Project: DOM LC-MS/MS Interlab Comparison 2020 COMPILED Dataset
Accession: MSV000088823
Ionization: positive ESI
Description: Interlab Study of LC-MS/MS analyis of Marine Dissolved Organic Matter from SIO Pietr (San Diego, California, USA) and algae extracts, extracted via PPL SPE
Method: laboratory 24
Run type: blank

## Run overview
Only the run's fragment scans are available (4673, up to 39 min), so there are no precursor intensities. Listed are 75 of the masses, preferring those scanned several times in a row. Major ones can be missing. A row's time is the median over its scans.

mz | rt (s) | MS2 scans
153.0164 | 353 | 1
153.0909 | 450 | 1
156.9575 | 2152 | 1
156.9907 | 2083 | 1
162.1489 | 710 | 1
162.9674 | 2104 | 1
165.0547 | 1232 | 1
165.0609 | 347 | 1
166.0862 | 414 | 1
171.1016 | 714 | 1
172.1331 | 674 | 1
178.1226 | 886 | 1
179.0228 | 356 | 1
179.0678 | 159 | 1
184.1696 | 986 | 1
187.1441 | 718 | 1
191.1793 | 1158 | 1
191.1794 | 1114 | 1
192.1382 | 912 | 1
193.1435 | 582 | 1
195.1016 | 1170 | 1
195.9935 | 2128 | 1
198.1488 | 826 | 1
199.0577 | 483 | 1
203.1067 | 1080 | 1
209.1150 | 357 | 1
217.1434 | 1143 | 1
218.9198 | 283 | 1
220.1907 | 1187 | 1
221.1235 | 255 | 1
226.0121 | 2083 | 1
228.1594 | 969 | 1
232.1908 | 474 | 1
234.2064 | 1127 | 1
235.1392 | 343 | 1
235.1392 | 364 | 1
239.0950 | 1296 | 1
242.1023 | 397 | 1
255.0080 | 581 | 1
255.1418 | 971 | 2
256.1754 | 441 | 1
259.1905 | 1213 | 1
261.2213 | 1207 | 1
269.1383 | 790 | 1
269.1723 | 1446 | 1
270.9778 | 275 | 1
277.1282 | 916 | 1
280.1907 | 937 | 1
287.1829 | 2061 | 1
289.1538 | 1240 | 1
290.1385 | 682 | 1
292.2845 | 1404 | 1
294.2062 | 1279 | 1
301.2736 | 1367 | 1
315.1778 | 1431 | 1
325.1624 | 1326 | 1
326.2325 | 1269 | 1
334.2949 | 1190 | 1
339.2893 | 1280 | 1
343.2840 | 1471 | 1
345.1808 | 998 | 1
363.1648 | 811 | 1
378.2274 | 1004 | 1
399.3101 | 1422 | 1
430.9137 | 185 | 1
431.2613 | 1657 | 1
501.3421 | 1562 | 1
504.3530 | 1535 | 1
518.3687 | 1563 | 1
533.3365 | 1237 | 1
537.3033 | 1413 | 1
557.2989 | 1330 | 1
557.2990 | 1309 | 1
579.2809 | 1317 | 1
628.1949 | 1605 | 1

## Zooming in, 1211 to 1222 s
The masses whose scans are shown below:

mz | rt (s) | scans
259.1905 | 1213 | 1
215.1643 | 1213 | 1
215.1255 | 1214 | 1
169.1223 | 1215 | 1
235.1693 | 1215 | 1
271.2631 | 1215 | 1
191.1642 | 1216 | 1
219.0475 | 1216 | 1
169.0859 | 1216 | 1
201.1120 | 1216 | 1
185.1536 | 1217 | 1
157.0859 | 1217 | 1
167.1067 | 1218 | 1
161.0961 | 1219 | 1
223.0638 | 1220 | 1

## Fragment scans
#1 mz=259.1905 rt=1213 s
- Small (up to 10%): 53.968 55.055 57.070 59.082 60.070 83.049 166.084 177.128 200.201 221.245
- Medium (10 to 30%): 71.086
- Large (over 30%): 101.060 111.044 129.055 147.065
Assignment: Likely Mono(2-ethylhexyl) adipate, CCCCC(CC)COC(=O)CCCCC(=O)O or a close isomer (C14H26O4, [M+H]+). Class: Fatty Acyls.
Possible structures for C14H26O4 [M+H]+ (probability):
  Mono(2-ethylhexyl) adipate, CCCCC(CC)COC(=O)CCCCC(=O)O, p=0.40
  Diisobutyl adipate, CC(C)COC(=O)CCCCC(=O)OCC(C)C, p=0.04
  not listed, p=0.56
Fragment ions:
  55.055 = C4H7+
  57.070 = C4H9+
  71.086 = C5H11+
  83.049 = C5H7O+
  101.060 = C5H9O2+
  111.044 = C6H7O2+
  129.055 = C6H9O3+
  147.065 = C6H11O4+

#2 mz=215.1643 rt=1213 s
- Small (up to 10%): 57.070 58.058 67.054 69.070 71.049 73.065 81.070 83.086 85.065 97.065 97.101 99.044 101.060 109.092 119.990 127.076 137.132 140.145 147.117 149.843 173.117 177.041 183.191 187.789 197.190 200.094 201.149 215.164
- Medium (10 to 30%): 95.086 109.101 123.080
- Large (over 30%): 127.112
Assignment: Likely formula C12H22O3 ([M+H]+, ion C12H23O3+).
Fragment ions:
  57.070 = C4H9+
  67.054 = C5H7+
  69.070 = C5H9+
  71.049 = C4H7O+
  73.065 = C4H9O+
  81.070 = C6H9+
  83.086 = C6H11+
  85.065 = C5H9O+
  95.086 = C7H11+
  97.065 = C6H9O+
  97.101 = C7H13+
  101.060 = C5H9O2+
  109.101 = C8H13+
  127.076 = C7H11O2+ (C5H12O lost)
  127.112 = C8H15O+ (C4H8O2 lost)
  137.132 = C10H17+ (C2H6O3 lost)
  147.117 = C11H15+
  173.117 = C9H17O3+ (C3H6 lost)
  201.149 = C11H21O3+ (CH2 lost)
  215.164 = C12H23O3+ precursor

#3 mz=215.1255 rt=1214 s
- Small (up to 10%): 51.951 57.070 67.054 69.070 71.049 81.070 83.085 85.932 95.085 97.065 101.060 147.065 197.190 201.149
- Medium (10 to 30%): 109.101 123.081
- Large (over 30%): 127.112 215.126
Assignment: Formula candidates: C9H20NaO4+, score 0.19. Low-mass fragments fit 57.070 C4H9+.

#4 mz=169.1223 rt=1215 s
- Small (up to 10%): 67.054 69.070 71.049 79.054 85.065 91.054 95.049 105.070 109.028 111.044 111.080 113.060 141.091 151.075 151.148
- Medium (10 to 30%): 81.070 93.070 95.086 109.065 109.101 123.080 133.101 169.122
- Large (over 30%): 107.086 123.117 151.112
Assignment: Likely formula C10H16O2 ([M+H]+, ion C10H17O2+).
Fragment ions:
  67.054 = C5H7+
  69.070 = C5H9+
  81.070 = C6H9+ (C4H8O2 lost)
  93.070 = C7H9+ (C3H8O2 lost)
  95.086 = C7H11+ (C3H6O2 lost)
  105.070 = C8H9+
  107.086 = C8H11+ (C2H6O2 lost)
  109.065 = C7H9O+ (C3H8O lost)
  109.101 = C8H13+ (C2H4O2 lost)
  123.080 = C8H11O+ (C2H6O lost)
  123.117 = C9H15+ (CH2O2 lost)
  133.101 = C10H13+ (2 H2O lost)
  151.112 = C10H15O+ (H2O lost)
  169.122 = C10H17O2+ precursor

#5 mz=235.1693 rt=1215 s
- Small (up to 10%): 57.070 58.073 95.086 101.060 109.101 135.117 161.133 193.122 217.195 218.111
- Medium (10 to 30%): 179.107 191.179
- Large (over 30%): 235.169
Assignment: Likely formula C15H22O2 ([M+H]+, ion C15H23O2+).
Fragment ions:
  57.070 = C4H9+
  95.086 = C7H11+
  101.060 = C5H9O2+
  109.101 = C8H13+
  135.117 = C10H15+
  161.133 = C12H17+ (C3H6O2 lost)
  179.107 = C11H15O2+ (C4H8 lost)
  191.179 = C14H23+ (CO2 lost)
  193.122 = C12H17O2+ (C3H6 lost)
  235.169 = C15H23O2+ precursor

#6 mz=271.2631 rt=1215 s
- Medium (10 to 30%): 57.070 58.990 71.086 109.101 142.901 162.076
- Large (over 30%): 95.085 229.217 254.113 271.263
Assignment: Likely formula C17H34O2 ([M+H]+, ion C17H35O2+).
Possible structures for C17H34O2 [M+H]+ (probability):
  Isopropyl myristate, CCCCCCCCCCCCCC(=O)OC(C)C, p=0.44
  methyl 4,13-dimethyltetradecanoate, COC(=O)CCC(C)CCCCCCCCC(C)C, p=0.06
  4,8-dimethyl-pentadecanoic acid, CCCCCCCC(C)CCCC(C)CCC(=O)O, p=0.04
  not listed, p=0.46
Fragment ions:
  57.070 = C4H9+
  71.086 = C5H11+
  95.085 = C7H11+
  109.101 = C8H13+
  229.217 = C14H29O2+ (C3H6 lost)
  271.263 = C17H35O2+ precursor

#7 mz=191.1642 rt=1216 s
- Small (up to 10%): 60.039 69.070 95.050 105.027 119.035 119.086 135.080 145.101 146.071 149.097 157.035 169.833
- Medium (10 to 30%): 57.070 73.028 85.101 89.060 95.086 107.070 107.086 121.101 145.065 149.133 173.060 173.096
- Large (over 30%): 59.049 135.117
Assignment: Likely formula C10H22O3 ([M+H]+, ion C10H23O3+).
Fragment ions:
  57.070 = C4H9+
  59.049 = C3H7O+
  69.070 = C5H9+
  73.028 = C3H5O2+
  85.101 = C6H13+
  89.060 = C4H9O2+
  95.086 = C7H11+
  107.070 = C4H11O3+ (C6H12 lost)
  107.086 = C8H11+
  121.101 = C9H13+

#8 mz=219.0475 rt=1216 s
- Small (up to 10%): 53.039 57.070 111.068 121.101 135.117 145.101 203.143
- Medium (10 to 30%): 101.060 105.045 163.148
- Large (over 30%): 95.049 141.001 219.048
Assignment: Likely Diphenylsulfone, O=S(=O)(c1ccccc1)c1ccccc1 (C12H10O2S, [M+H]+). Class: Benzene and substituted derivatives.
Possible structures for C12H10O2S [M+H]+ (probability):
  Diphenylsulfone, O=S(=O)(c1ccccc1)c1ccccc1, p=0.87
  not listed, p=0.13
Fragment ions:
  53.039 = C4H5+
  95.049 = C6H7O+
  141.001 = C6H5O2S+ (piece *S(=O)(=O)c1ccccc1)
  219.048 = C12H11O2S+ precursor

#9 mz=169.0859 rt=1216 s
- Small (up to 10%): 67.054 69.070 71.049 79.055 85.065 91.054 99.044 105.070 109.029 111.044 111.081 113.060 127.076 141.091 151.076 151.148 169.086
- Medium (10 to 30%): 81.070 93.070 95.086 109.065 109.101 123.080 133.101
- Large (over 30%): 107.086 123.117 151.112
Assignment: Likely formula C9H12O3 ([M+H]+, ion C9H13O3+).
Fragment ions:
  67.054 = C5H7+
  71.049 = C4H7O+ (C5H6O2 lost)
  81.070 = C6H9+ (C3H4O3 lost)
  93.070 = C7H9+ (C2H4O3 lost)
  95.086 = C7H11+ (C2H2O3 lost)
  105.070 = C8H9+ (CH2O2 + H2O lost)
  107.086 = C8H11+ (CH2O3 lost)
  109.065 = C7H9O+ (C2H4O2 lost)
  111.081 = C7H11O+ (C2H2O2 lost)
  123.080 = C8H11O+ (CH2O2 lost)
  169.086 = C9H13O3+ precursor

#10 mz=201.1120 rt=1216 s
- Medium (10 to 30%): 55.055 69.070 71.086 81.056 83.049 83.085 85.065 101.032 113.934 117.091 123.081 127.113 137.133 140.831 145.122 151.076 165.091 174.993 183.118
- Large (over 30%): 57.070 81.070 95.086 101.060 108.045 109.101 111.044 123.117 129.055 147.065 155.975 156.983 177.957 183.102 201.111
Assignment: The ion at 101.060 would be the monomer if this is a proton-bound dimer. Mass differences fit H2O to 183.102, 2 H2O to 165.091, C2H2O3 to 127.113, C6H10O4 to 55.055. Low-mass fragments fit 147.065 C6H11O4+, 145.122 C8H17O2+, 129.055 C6H9O3+, 123.117 C9H15+, 123.081 C8H11O+, 117.091 C6H13O2+, 111.044 C6H7O2+, 109.101 C8H13+, 101.060 C5H9O2+, 95.086 C7H11+, 85.065 C5H9O+, 83.085 C6H11+, 83.049 C5H7O+, 81.070 C6H9+, 71.086 C5H11+, 69.070 C5H9+, 57.070 C4H9+, 55.055 C4H7+.

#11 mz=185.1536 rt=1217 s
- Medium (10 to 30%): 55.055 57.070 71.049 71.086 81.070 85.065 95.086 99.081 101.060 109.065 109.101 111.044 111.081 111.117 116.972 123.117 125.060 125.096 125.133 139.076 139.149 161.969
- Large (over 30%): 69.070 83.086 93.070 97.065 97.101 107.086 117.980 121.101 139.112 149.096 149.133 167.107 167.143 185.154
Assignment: Composition C11H21O2+; not identified further.
Fragment ions:
  55.055 = C4H7+
  57.070 = C4H9+
  69.070 = C5H9+
  71.049 = C4H7O+
  71.086 = C5H11+
  81.070 = C6H9+
  83.086 = C6H11+
  85.065 = C5H9O+
  93.070 = C7H9+
  95.086 = C7H11+ (C4H10O2 lost)
  97.065 = C6H9O+ (C5H12O lost)
  97.101 = C7H13+ (C4H8O2 lost)
  99.081 = C6H11O+ (C5H10O lost)
  101.060 = C5H9O2+ (C6H12 lost)
  107.086 = C8H11+
  109.101 = C8H13+ (C3H8O2 lost)
  111.081 = C7H11O+ (C4H10O lost)
  111.117 = C8H15+ (C3H6O2 lost)
  121.101 = C9H13+
  123.117 = C9H15+ (C2H6O2 lost)
  125.096 = C8H13O+ (C3H8O lost)
  125.133 = C9H17+ (C2H4O2 lost)
  139.112 = C9H15O+ (C2H6O lost)
  139.149 = C10H19+ (CH2O2 lost)
  149.133 = C11H17+ (2 H2O lost)
  167.143 = C11H19O+ (H2O lost)
  185.154 = C11H21O2+ precursor

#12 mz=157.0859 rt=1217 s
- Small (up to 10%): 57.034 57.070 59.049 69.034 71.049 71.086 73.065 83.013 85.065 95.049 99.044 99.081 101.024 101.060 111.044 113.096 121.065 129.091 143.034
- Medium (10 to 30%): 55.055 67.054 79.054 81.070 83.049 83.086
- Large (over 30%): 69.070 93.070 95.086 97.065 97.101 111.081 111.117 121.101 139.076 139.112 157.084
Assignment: Likely formula C8H12O3 ([M+H]+, ion C8H13O3+).
Fragment ions:
  55.055 = C4H7+
  57.034 = C3H5O+
  57.070 = C4H9+
  67.054 = C5H7+ (C3H6O3 lost)
  69.070 = C5H9+ (C3H4O3 lost)
  71.049 = C4H7O+ (C4H6O2 lost)
  79.054 = C6H7+ (C2H6O3 lost)
  81.070 = C6H9+ (C2H4O3 lost)
  83.013 = C4H3O2+ (C4H10O lost)
  83.049 = C5H7O+ (C3H6O2 lost)
  83.086 = C6H11+ (C2H2O3 lost)
  85.065 = C5H9O+ (C3H4O2 lost)
  93.070 = C7H9+ (CH2O2 + H2O lost)
  95.086 = C7H11+ (CH2O3 lost)
  97.065 = C6H9O+ (C2H4O2 lost)
  99.081 = C6H11O+ (C2H2O2 lost)
  101.024 = C4H5O3+ (C4H8 lost)
  101.060 = C5H9O2+ (C3H4O lost)
  111.044 = C6H7O2+ (C2H6O lost)
  111.081 = C7H11O+ (CH2O2 lost)
  121.065 = C8H9O+ (2 H2O lost)
  129.091 = C7H13O2+ (CO lost)
  139.076 = C8H11O2+ (H2O lost)

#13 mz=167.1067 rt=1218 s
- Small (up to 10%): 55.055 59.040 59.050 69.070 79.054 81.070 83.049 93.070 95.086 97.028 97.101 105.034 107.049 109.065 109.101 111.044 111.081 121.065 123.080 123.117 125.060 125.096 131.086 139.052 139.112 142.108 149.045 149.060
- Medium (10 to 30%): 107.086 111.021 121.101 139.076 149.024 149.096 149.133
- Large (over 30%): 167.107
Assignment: Composition C10H15O2+; not identified further. Possibly formed in the source.
Fragment ions:
  55.055 = C4H7+
  59.050 = C3H7O+
  69.070 = C5H9+ (C5H6O2 lost)
  79.054 = C6H7+ (C4H8O2 lost)
  81.070 = C6H9+ (C4H6O2 lost)
  83.049 = C5H7O+ (C5H8O lost)
  93.070 = C7H9+ (C3H6O2 lost)
  95.086 = C7H11+ (C3H4O2 lost)
  97.028 = C5H5O2+ (C5H10 lost)
  97.101 = C7H13+ (C3H2O2 lost)
  105.034 = C7H5O+
  107.049 = C7H7O+ (C3H8O lost)
  107.086 = C8H11+ (C2H4O2 lost)
  109.065 = C7H9O+ (C3H6O lost)
  109.101 = C8H13+ (C2H2O2 lost)
  111.044 = C6H7O2+ (C4H8 lost)
  111.081 = C7H11O+ (C3H4O lost)
  121.065 = C8H9O+ (C2H6O lost)
  121.101 = C9H13+ (CH2O2 lost)
  123.080 = C8H11O+ (C2H4O lost)
  123.117 = C9H15+ (CO2 lost)
  125.060 = C7H9O2+ (C3H6 lost)
  125.096 = C8H13O+ (C2H2O lost)
  131.086 = C10H11+ (2 H2O lost)
  139.076 = C8H11O2+ (C2H4 lost)
  139.112 = C9H15O+ (CO lost)
  149.096 = C10H13O+ (H2O lost)
  167.107 = C10H15O2+ precursor

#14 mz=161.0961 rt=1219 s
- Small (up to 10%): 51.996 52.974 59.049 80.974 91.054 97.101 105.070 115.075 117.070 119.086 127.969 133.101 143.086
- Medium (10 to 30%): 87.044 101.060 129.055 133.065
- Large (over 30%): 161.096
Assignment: Composition C11H13O+; not identified further.

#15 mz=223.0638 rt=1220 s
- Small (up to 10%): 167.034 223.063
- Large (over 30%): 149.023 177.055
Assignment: Reads as calcium adduct ion (CaC10H15O3+).

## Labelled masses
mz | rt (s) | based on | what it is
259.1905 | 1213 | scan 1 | likely Mono(2-ethylhexyl) adipate or an isomer, C14H26O4 [M+H]+, usually a lab contaminant
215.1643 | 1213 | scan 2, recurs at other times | probably C12H22O3 [M+H]+ (perhaps background, or a peak's tail)
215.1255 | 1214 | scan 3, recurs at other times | unknown (perhaps background, or a peak's tail)
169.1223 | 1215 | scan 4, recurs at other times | probably C10H16O2 [M+H]+ (perhaps background, or a peak's tail)
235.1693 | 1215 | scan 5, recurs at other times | probably C15H22O2 [M+H]+ (perhaps background, or a peak's tail)
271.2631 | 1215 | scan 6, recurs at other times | probably C17H34O2 [M+H]+ (perhaps background, or a peak's tail)
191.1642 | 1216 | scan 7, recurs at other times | probably C10H22O3 [M+H]+ (perhaps background, or a peak's tail)
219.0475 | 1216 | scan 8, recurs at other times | likely Diphenylsulfone, C12H10O2S [M+H]+, usually a lab contaminant (perhaps background, or a peak's tail)
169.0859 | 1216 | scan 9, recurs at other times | probably C9H12O3 [M+H]+ (perhaps background, or a peak's tail)
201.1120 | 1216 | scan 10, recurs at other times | unknown (perhaps background, or a peak's tail)
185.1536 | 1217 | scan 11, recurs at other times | C11H21O2+ (perhaps background, or a peak's tail)
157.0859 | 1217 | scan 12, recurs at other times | probably C8H12O3 [M+H]+ (perhaps background, or a peak's tail)
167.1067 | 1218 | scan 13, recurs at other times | C10H15O2+ (perhaps background, or a peak's tail)
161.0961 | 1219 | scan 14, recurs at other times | probably C11H13O+ (perhaps background, or a peak's tail)
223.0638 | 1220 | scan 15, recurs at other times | probably a calcium adduct ion (perhaps background, or a peak's tail)